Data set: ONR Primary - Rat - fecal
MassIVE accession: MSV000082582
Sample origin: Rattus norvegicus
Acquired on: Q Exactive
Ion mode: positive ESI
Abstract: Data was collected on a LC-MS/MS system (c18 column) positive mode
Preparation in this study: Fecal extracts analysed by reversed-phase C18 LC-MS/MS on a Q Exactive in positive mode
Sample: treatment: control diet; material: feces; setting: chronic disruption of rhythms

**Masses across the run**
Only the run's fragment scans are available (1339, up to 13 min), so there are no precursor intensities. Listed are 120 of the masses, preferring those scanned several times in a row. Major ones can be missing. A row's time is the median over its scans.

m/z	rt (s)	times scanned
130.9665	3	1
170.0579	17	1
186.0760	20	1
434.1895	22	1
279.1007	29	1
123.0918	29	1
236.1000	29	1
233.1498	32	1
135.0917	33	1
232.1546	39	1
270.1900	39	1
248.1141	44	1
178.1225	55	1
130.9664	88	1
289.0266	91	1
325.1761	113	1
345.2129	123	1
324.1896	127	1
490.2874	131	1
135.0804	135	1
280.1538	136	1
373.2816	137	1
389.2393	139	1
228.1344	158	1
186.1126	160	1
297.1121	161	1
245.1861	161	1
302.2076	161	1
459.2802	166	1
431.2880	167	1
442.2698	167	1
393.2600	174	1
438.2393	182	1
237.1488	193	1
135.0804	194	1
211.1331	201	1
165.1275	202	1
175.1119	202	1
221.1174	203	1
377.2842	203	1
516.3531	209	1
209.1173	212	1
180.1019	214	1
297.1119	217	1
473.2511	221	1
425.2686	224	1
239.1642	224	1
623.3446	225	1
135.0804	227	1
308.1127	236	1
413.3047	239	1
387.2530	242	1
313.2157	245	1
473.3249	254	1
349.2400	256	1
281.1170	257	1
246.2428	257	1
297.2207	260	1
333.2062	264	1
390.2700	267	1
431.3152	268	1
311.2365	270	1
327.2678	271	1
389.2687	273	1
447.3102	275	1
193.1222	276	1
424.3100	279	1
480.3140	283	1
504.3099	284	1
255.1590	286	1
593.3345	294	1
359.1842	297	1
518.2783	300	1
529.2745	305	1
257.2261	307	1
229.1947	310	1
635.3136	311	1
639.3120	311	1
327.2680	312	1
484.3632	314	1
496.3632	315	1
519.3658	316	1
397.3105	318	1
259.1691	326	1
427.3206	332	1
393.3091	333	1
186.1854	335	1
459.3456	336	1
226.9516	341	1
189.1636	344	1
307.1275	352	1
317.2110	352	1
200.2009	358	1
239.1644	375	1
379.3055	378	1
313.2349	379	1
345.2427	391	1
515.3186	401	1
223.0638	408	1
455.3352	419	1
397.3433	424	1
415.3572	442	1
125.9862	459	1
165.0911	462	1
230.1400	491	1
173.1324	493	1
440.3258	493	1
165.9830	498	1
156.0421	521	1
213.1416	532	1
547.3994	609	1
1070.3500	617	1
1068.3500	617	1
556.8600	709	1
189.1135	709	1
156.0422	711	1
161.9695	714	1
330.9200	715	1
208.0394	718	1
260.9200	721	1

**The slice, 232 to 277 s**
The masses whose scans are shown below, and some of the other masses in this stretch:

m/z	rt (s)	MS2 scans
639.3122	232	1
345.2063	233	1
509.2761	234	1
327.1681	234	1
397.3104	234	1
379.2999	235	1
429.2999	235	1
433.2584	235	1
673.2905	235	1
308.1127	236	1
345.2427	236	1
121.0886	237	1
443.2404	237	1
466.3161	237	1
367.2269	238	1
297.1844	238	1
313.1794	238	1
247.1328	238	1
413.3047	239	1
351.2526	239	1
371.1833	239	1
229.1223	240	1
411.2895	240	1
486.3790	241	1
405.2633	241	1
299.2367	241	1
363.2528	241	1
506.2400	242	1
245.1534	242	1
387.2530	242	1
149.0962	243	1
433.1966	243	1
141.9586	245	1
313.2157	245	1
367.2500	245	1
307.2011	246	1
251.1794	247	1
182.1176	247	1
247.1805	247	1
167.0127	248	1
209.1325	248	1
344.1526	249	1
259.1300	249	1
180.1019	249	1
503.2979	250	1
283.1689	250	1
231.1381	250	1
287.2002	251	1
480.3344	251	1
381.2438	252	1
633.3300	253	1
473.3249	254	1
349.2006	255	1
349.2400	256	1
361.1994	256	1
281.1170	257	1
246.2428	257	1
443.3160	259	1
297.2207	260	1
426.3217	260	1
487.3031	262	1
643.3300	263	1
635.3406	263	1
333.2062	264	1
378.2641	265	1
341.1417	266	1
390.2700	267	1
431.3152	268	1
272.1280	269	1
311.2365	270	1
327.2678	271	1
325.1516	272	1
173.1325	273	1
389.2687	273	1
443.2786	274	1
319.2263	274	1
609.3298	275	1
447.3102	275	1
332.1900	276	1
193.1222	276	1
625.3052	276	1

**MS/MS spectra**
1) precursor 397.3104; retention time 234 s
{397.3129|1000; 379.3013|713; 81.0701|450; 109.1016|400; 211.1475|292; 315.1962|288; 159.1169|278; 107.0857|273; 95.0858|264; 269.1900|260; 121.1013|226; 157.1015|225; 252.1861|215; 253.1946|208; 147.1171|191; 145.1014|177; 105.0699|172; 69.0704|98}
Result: Composition C27H41O2+; not identified further. Likely class: Steroids and steroid derivatives.

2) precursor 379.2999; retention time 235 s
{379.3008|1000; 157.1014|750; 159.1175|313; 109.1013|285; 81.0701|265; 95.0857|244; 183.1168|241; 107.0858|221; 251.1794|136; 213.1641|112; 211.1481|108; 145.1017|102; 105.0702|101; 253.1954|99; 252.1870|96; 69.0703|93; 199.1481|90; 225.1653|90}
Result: Composition C27H39O+; not identified further. Likely class: Steroids and steroid derivatives.

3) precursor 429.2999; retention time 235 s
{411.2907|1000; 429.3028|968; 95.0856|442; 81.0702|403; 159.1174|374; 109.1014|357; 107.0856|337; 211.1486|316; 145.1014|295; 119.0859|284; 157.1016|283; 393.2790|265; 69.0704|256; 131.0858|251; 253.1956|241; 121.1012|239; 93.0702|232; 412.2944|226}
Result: Level 3: related to the [M+H]+ ion of 9-acetyl-17-hydroxy-10,14-dimethyl-20-oxahexacyclo[11.9.0.0<2,10>.0<4,9>.0<14, 19>.0<19,21>]docosane, CC(=O)C12CCCCC1CC1C3CC4OC45CC(O)CCC5(C)C3CCC12C, with +C2H2O (+42.0106 Da). (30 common, 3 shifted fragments) Formula C27H40O4, [M+H]+. The scaffold is a hypothesis.

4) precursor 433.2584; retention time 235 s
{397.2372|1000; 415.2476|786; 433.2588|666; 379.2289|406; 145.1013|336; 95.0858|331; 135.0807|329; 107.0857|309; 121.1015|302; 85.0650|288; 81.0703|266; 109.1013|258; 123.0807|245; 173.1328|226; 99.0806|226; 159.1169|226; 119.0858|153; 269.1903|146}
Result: Assigned ions: 415.2476 C25H35O5+, 397.2372 C25H33O4+, 379.2289 C25H31O3+. Composition C25H37O6+; not identified further.

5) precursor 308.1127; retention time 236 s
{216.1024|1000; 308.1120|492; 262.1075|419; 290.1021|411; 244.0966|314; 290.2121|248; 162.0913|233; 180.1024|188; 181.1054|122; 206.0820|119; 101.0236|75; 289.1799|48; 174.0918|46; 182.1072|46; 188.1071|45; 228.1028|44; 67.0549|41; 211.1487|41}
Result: Assigned product ions: 290.1021 C15H16NO5+, 262.1075 C14H16NO4+, 244.0966 C14H14NO3+, 216.1024 C13H14NO2+, 180.1024 C10H14NO2+, 162.0913 C10H12NO+. Likely formula C15H17NO6 ([M+H]+, ion C15H18NO6+).

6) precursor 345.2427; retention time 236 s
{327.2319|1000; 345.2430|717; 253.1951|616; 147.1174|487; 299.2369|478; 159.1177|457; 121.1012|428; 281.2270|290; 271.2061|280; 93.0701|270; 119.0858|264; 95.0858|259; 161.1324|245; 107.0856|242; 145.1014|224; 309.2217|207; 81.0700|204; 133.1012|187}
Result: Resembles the [M+H-H2O]+ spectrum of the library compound (CC1(C(=O)O)CCCC2(C)C1CCC13CC(CCC21)C1(CO)OC31, m/z 317.2111); the precursor differs by +C2H4. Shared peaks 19, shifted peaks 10. That gives C22H33O3+. Treat the relationship as a lead only.

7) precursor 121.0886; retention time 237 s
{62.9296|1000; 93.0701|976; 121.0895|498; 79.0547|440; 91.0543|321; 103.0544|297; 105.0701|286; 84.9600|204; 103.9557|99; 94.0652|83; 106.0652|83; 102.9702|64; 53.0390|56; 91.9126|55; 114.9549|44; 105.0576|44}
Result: Low-mass fragments fit 105.0701 C8H9+, 94.0652 C6H8N+, 93.0701 C7H9+, 91.0543 C7H7+, 79.0547 C6H7+. Often a marker: 91.0543 (benzyl or tropylium); isomers are possible. Formula: undetermined. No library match.

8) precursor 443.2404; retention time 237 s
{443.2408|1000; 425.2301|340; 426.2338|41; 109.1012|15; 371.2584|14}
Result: Likely formula C24H36O6 ([M+Na]+, ion C24H36NaO6+).

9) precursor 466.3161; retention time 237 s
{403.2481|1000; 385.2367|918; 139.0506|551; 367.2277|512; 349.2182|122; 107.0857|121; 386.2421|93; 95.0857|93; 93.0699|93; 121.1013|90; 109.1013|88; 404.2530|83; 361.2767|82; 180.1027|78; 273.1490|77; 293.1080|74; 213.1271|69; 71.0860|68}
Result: Likely formula C26H40O6 ([M+NH4]+, ion C26H44NO6+).

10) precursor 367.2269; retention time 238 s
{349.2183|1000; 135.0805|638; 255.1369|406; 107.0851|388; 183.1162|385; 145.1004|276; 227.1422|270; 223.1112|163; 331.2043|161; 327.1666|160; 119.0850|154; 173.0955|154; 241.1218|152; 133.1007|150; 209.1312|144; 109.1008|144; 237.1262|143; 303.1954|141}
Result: Composition C24H31O3+; not identified further. Possibly formed in the source.

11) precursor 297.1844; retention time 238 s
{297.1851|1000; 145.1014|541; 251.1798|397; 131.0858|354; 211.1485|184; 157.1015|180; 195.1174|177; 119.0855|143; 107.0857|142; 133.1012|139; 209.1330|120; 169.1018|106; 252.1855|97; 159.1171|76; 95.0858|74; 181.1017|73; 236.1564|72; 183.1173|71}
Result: Composition C20H25O2+; not identified further.

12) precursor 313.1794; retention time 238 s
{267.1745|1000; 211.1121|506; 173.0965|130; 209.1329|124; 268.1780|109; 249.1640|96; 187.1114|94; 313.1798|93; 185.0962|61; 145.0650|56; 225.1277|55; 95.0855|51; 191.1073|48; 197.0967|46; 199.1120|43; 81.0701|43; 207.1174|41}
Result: Composition C20H25O3+; not identified further.

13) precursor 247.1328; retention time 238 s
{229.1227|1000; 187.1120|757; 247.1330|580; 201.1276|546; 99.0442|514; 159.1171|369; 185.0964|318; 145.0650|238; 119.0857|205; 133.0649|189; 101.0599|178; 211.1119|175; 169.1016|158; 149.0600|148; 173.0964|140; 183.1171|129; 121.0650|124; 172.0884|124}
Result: Assigned product ions: 229.1227 C15H17O2+, 201.1276 C14H17O+, 187.1120 C13H15O+, 99.0442 C5H7O2+. Composition C15H19O3+; not identified further.

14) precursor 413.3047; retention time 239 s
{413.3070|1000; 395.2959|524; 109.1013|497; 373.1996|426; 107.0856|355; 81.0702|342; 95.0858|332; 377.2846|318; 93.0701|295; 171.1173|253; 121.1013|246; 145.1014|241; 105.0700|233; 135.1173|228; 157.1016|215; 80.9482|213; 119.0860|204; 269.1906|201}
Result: Assigned product ions: 395.2959 C27H39O2+, 109.1013 C8H13+, 107.0856 C8H11+, 81.0702 C6H9+. Composition C27H41O3+; not identified further. Likely class: Steroids and steroid derivatives.

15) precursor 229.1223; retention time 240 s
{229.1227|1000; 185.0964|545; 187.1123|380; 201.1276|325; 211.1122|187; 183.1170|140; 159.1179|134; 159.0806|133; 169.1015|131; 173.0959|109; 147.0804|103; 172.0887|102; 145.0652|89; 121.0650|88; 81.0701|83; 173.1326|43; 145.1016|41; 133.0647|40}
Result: Composition C15H17O2+; not identified further.

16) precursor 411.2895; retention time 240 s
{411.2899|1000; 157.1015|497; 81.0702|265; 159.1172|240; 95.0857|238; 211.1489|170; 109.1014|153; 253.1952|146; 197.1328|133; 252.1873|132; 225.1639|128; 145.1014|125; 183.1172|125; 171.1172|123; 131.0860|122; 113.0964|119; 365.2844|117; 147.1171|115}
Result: Fragment formulas: 157.1015 C12H13+, 81.0702 C6H9+. Likely formula C27H42O5 ([M+H-2H2O]+, ion C27H39O3+). Likely class: Steroids and steroid derivatives.

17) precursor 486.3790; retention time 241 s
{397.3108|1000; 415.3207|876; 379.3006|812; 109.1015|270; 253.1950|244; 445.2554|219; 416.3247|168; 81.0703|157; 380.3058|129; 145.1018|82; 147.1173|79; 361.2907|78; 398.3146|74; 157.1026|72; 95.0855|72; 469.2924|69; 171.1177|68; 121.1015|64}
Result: Likely formula C27H48O6 ([M+NH4]+, ion C27H52NO6+). Likely class: Steroids and steroid derivatives.

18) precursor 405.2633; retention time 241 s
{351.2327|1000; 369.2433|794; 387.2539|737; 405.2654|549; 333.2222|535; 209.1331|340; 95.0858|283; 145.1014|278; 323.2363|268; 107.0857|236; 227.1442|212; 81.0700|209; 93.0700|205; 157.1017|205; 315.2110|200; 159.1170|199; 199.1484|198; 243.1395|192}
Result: Assigned ions: 387.2539 C24H35O4+, 369.2433 C24H33O3+, 351.2327 C24H31O2+, 333.2222 C24H29O+, 209.1331 C16H17+, 95.0858 C7H11+. Likely formula C24H36O5 ([M+H]+, ion C24H37O5+). Likely class: Steroids and steroid derivatives.
Chance of each structure for C24H36O5 [M+H]+: 0.15 12alpha-hydroxy-3,7-diketocholanic acid, CC(CCC(=O)O)C1CCC2C3C(=O)CC4CC(=O)CCC4(C)C3CC(O)C12C | 0.09 3alpha,12alpha-Dihydroxy-6-oxo-5beta-chol-7-en-24-oic Acid, CC(CCC(=O)O)C1CCC2C3=CC(=O)C4CC(O)CCC4(C)C3CC(O)C21C | 0.04 6,7-diketolithocholic acid, CC(CCC(=O)O)C1CCC2C3C(=O)C(=O)C4CC(O)CCC4(C)C3CCC12C | 0.04 3alpha-Hydroxy-1,7-dioxo-5beta-cholan-24-oic Acid, CC(CCC(=O)O)C1CCC2C3C(=O)CC4CC(O)CC(=O)C4(C)C3CCC12C | 0.03 2beta,3beta-Dihydroxy-6-oxo-5alpha-chol-7-en-24-oic acid, CC(CCC(=O)O)C1CCC2C3=CC(=O)C4CC(O)C(O)CC4(C)C3CCC21C | 0.65 something else

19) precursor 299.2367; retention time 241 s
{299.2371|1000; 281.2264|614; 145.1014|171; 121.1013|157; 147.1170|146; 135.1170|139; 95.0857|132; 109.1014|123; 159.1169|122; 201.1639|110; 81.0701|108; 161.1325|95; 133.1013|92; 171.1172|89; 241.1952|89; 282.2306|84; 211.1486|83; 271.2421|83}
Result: Assigned product ions: 281.2264 C21H29+, 145.1014 C11H13+. Composition C21H31O+; not identified further. Likely class: Steroids and steroid derivatives.
Chance of each structure for C21H32O2 [M+H-H2O]+: 0.25 5beta-pregnan-3,20-dione, CC(=O)C1CCC2C3CCC4CC(=O)CCC4(C)C3CCC12C | 0.04 C=C1CCC2C3CCC4CC(C)(O)CCC4(C=O)C3CCC12C | 0.71 something else

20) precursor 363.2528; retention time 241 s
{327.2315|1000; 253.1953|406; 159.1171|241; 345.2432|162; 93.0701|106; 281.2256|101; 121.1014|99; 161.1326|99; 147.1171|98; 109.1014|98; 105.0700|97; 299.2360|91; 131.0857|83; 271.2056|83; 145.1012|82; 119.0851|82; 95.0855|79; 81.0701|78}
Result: Likely formula C22H34O4 ([M+H]+, ion C22H35O4+). Likely class: Steroids and steroid derivatives.
Chance of each structure: 0.12 Dinorhyocholic acid, CC(C(=O)O)C1CCC2C3C(O)C(O)C4CC(O)CCC4(C)C3CCC12C as [M+H-H2O]+ | 0.09 CC1C(=O)OC2CC3C4CCC5CC(O)C(O)CC5(C)C4CCC3(C)C21 as [M+H]+ | 0.08 CC(C(=O)O)C1CCC2C3CCC4CC(O)CCC4(C)C3C(=O)CC12C as [M+H]+ | 0.07 Dinoravicholic acid, CC(C(=O)O)C1C(O)CC2C3C(O)CC4CC(O)CCC4(C)C3CCC21C as [M+H-H2O]+ | 0.64 something else

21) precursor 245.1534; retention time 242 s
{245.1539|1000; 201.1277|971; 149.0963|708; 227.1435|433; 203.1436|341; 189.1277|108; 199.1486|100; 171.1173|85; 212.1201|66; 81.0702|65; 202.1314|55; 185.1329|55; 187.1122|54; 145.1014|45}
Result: Composition C16H21O2+; not identified further.

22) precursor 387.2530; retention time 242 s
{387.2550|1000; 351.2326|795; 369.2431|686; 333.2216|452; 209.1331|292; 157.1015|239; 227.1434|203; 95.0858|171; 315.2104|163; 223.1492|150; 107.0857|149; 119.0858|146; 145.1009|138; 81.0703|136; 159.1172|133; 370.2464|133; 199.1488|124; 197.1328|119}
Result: Appears at about the same time as scan 18, and together they fit one molecule, C24H36O5, as [M+H]+ there and [M+H-H2O]+ here. That would make the ion C24H35O4+.

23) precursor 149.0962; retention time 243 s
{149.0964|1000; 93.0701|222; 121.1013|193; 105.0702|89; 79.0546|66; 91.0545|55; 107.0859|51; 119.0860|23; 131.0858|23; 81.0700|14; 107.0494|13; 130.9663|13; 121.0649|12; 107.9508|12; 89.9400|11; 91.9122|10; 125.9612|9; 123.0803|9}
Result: Composition C10H13O+; not identified further.

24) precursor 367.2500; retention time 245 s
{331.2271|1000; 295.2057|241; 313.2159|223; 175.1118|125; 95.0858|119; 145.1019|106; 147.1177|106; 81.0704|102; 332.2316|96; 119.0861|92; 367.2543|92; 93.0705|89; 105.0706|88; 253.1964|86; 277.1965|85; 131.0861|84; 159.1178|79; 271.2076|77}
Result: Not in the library, but it fragments like Ciprostene (CCCCCC(O)C=CC1C(O)CC2(C)CC(=CCCCC(=O)O)CC12) offset by +1.9793 = +O -CH2. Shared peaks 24, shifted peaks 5. So [M+H]+ of C21H34O5. Treat the relationship as a lead only.

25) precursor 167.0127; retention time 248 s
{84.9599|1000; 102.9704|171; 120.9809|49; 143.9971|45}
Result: Probably not a sample metabolite as such: calcium adduct ion, CaC5H7N2O2+.

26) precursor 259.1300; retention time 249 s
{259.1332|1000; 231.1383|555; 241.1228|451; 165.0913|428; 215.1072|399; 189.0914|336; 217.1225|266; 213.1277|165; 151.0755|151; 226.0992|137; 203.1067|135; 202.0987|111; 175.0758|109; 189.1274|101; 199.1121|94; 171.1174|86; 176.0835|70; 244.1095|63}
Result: Best ion formula, uncertain: C16H19O3+.

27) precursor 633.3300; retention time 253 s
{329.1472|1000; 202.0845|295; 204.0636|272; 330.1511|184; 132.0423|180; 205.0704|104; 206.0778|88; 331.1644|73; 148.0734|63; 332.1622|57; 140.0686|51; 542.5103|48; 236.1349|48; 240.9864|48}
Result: Formula: undetermined. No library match.

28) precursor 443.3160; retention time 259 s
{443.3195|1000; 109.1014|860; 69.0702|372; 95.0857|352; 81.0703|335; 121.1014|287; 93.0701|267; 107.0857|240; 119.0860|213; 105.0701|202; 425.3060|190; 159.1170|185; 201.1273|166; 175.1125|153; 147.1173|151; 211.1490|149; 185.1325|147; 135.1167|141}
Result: Peaks explained: 109.1014 C8H13+, 95.0857 C7H11+, 69.0702 C5H9+. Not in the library, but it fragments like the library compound (CC(C(O)C=CC(C)(C)O)C1CCC2(C)C3C(=O)C=C4C(CCC(O)C4(C)C)C3(C)CCC12C) offset by -30.0470 = -C2H6. (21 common, 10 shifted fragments) So [M+H]+ of C28H42O4. The scaffold is a hypothesis.

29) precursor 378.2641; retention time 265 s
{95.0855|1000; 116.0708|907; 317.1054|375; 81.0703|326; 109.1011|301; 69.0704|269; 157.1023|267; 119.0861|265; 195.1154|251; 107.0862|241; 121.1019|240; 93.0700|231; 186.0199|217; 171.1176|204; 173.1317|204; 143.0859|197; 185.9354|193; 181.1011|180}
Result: Composition C22H36NO4+; not identified further.

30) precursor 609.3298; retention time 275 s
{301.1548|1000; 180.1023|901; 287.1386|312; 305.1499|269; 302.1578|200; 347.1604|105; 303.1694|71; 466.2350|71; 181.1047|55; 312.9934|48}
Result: Likely formula C33H44N4O7 ([M+H]+, ion C33H45N4O7+). Likely class: Tetrapyrroles and derivatives.
Chance of each structure for C33H44N4O7 [M+H]+: 0.12 C=CC1=C(C)C(Cc2[nH]c(Cc3[nH]c(CC4NC(=O)C(C)C4CCO)c(C)c3CCC(=O)O)c(CCC(=O)O)c2C)NC1=O | 0.88 something else

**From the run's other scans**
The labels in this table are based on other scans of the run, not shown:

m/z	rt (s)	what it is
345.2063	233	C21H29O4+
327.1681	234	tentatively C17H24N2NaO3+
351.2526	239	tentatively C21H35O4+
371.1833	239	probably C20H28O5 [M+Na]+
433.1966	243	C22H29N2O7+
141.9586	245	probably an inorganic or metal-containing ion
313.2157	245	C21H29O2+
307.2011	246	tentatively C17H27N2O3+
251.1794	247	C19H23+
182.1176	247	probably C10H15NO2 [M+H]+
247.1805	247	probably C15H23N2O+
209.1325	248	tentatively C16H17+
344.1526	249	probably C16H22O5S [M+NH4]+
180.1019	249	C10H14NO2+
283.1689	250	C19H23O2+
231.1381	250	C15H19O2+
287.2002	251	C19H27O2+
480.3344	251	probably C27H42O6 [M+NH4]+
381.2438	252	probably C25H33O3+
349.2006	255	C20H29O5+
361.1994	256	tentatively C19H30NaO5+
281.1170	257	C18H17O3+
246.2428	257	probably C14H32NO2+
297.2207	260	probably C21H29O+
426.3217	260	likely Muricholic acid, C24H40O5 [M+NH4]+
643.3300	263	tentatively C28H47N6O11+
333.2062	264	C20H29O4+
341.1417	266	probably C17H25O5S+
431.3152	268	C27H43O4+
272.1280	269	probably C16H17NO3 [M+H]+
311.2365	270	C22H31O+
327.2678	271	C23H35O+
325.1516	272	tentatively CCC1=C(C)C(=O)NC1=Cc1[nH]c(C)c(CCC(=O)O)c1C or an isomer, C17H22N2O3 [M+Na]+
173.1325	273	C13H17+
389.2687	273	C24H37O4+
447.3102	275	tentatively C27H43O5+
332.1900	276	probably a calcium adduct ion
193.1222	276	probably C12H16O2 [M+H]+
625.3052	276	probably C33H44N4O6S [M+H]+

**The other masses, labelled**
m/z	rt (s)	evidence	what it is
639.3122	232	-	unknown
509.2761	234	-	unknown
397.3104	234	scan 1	C27H41O2+
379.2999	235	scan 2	C27H39O+
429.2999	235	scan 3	probably C27H40O4 [M+H]+
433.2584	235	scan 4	C25H37O6+
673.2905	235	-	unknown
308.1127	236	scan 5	probably C15H17NO6 [M+H]+
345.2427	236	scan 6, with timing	probably [M+H-H2O]+ of the molecule that gives 363.2528 (C22H34O4)
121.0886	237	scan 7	unknown
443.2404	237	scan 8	probably C24H36O6 [M+Na]+
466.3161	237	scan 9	probably C26H40O6 [M+NH4]+
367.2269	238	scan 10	probably C24H31O3+
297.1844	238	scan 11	C20H25O2+
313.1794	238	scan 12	C20H25O3+
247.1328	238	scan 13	C15H19O3+
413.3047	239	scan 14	C27H41O3+
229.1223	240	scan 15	C15H17O2+
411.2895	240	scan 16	probably C27H42O5 [M+H-2H2O]+
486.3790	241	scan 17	probably C27H48O6 [M+NH4]+
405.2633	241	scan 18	probably C24H36O5 [M+H]+
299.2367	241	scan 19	C21H31O+
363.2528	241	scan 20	probably C22H34O4 [M+H]+
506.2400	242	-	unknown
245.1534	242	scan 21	C16H21O2+
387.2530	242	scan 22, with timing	probably [M+H-H2O]+ of the molecule that gives 405.2633 (C24H36O5)
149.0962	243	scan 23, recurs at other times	C10H13O+ (perhaps background, or a peak's tail)
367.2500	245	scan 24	probably C21H34O5 [M+H]+
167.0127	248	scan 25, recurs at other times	probably a calcium adduct ion (perhaps background, or a peak's tail)
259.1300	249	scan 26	tentatively C16H19O3+
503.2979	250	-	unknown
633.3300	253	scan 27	unknown
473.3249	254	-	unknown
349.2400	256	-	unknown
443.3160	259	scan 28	probably C28H42O4 [M+H]+
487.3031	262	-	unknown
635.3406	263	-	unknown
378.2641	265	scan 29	C22H36NO4+
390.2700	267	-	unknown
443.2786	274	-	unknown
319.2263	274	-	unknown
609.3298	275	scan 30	probably C33H44N4O7 [M+H]+

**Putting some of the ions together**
- At 241 s, 2 masses probably come from one molecule, C24H36O5: 405.2633 [M+H]+ and 387.2530 [M+H-H2O]+.
- At 241 s, 2 masses probably come from one molecule, C22H34O4: 363.2528 [M+H]+ and 345.2427 [M+H-H2O]+.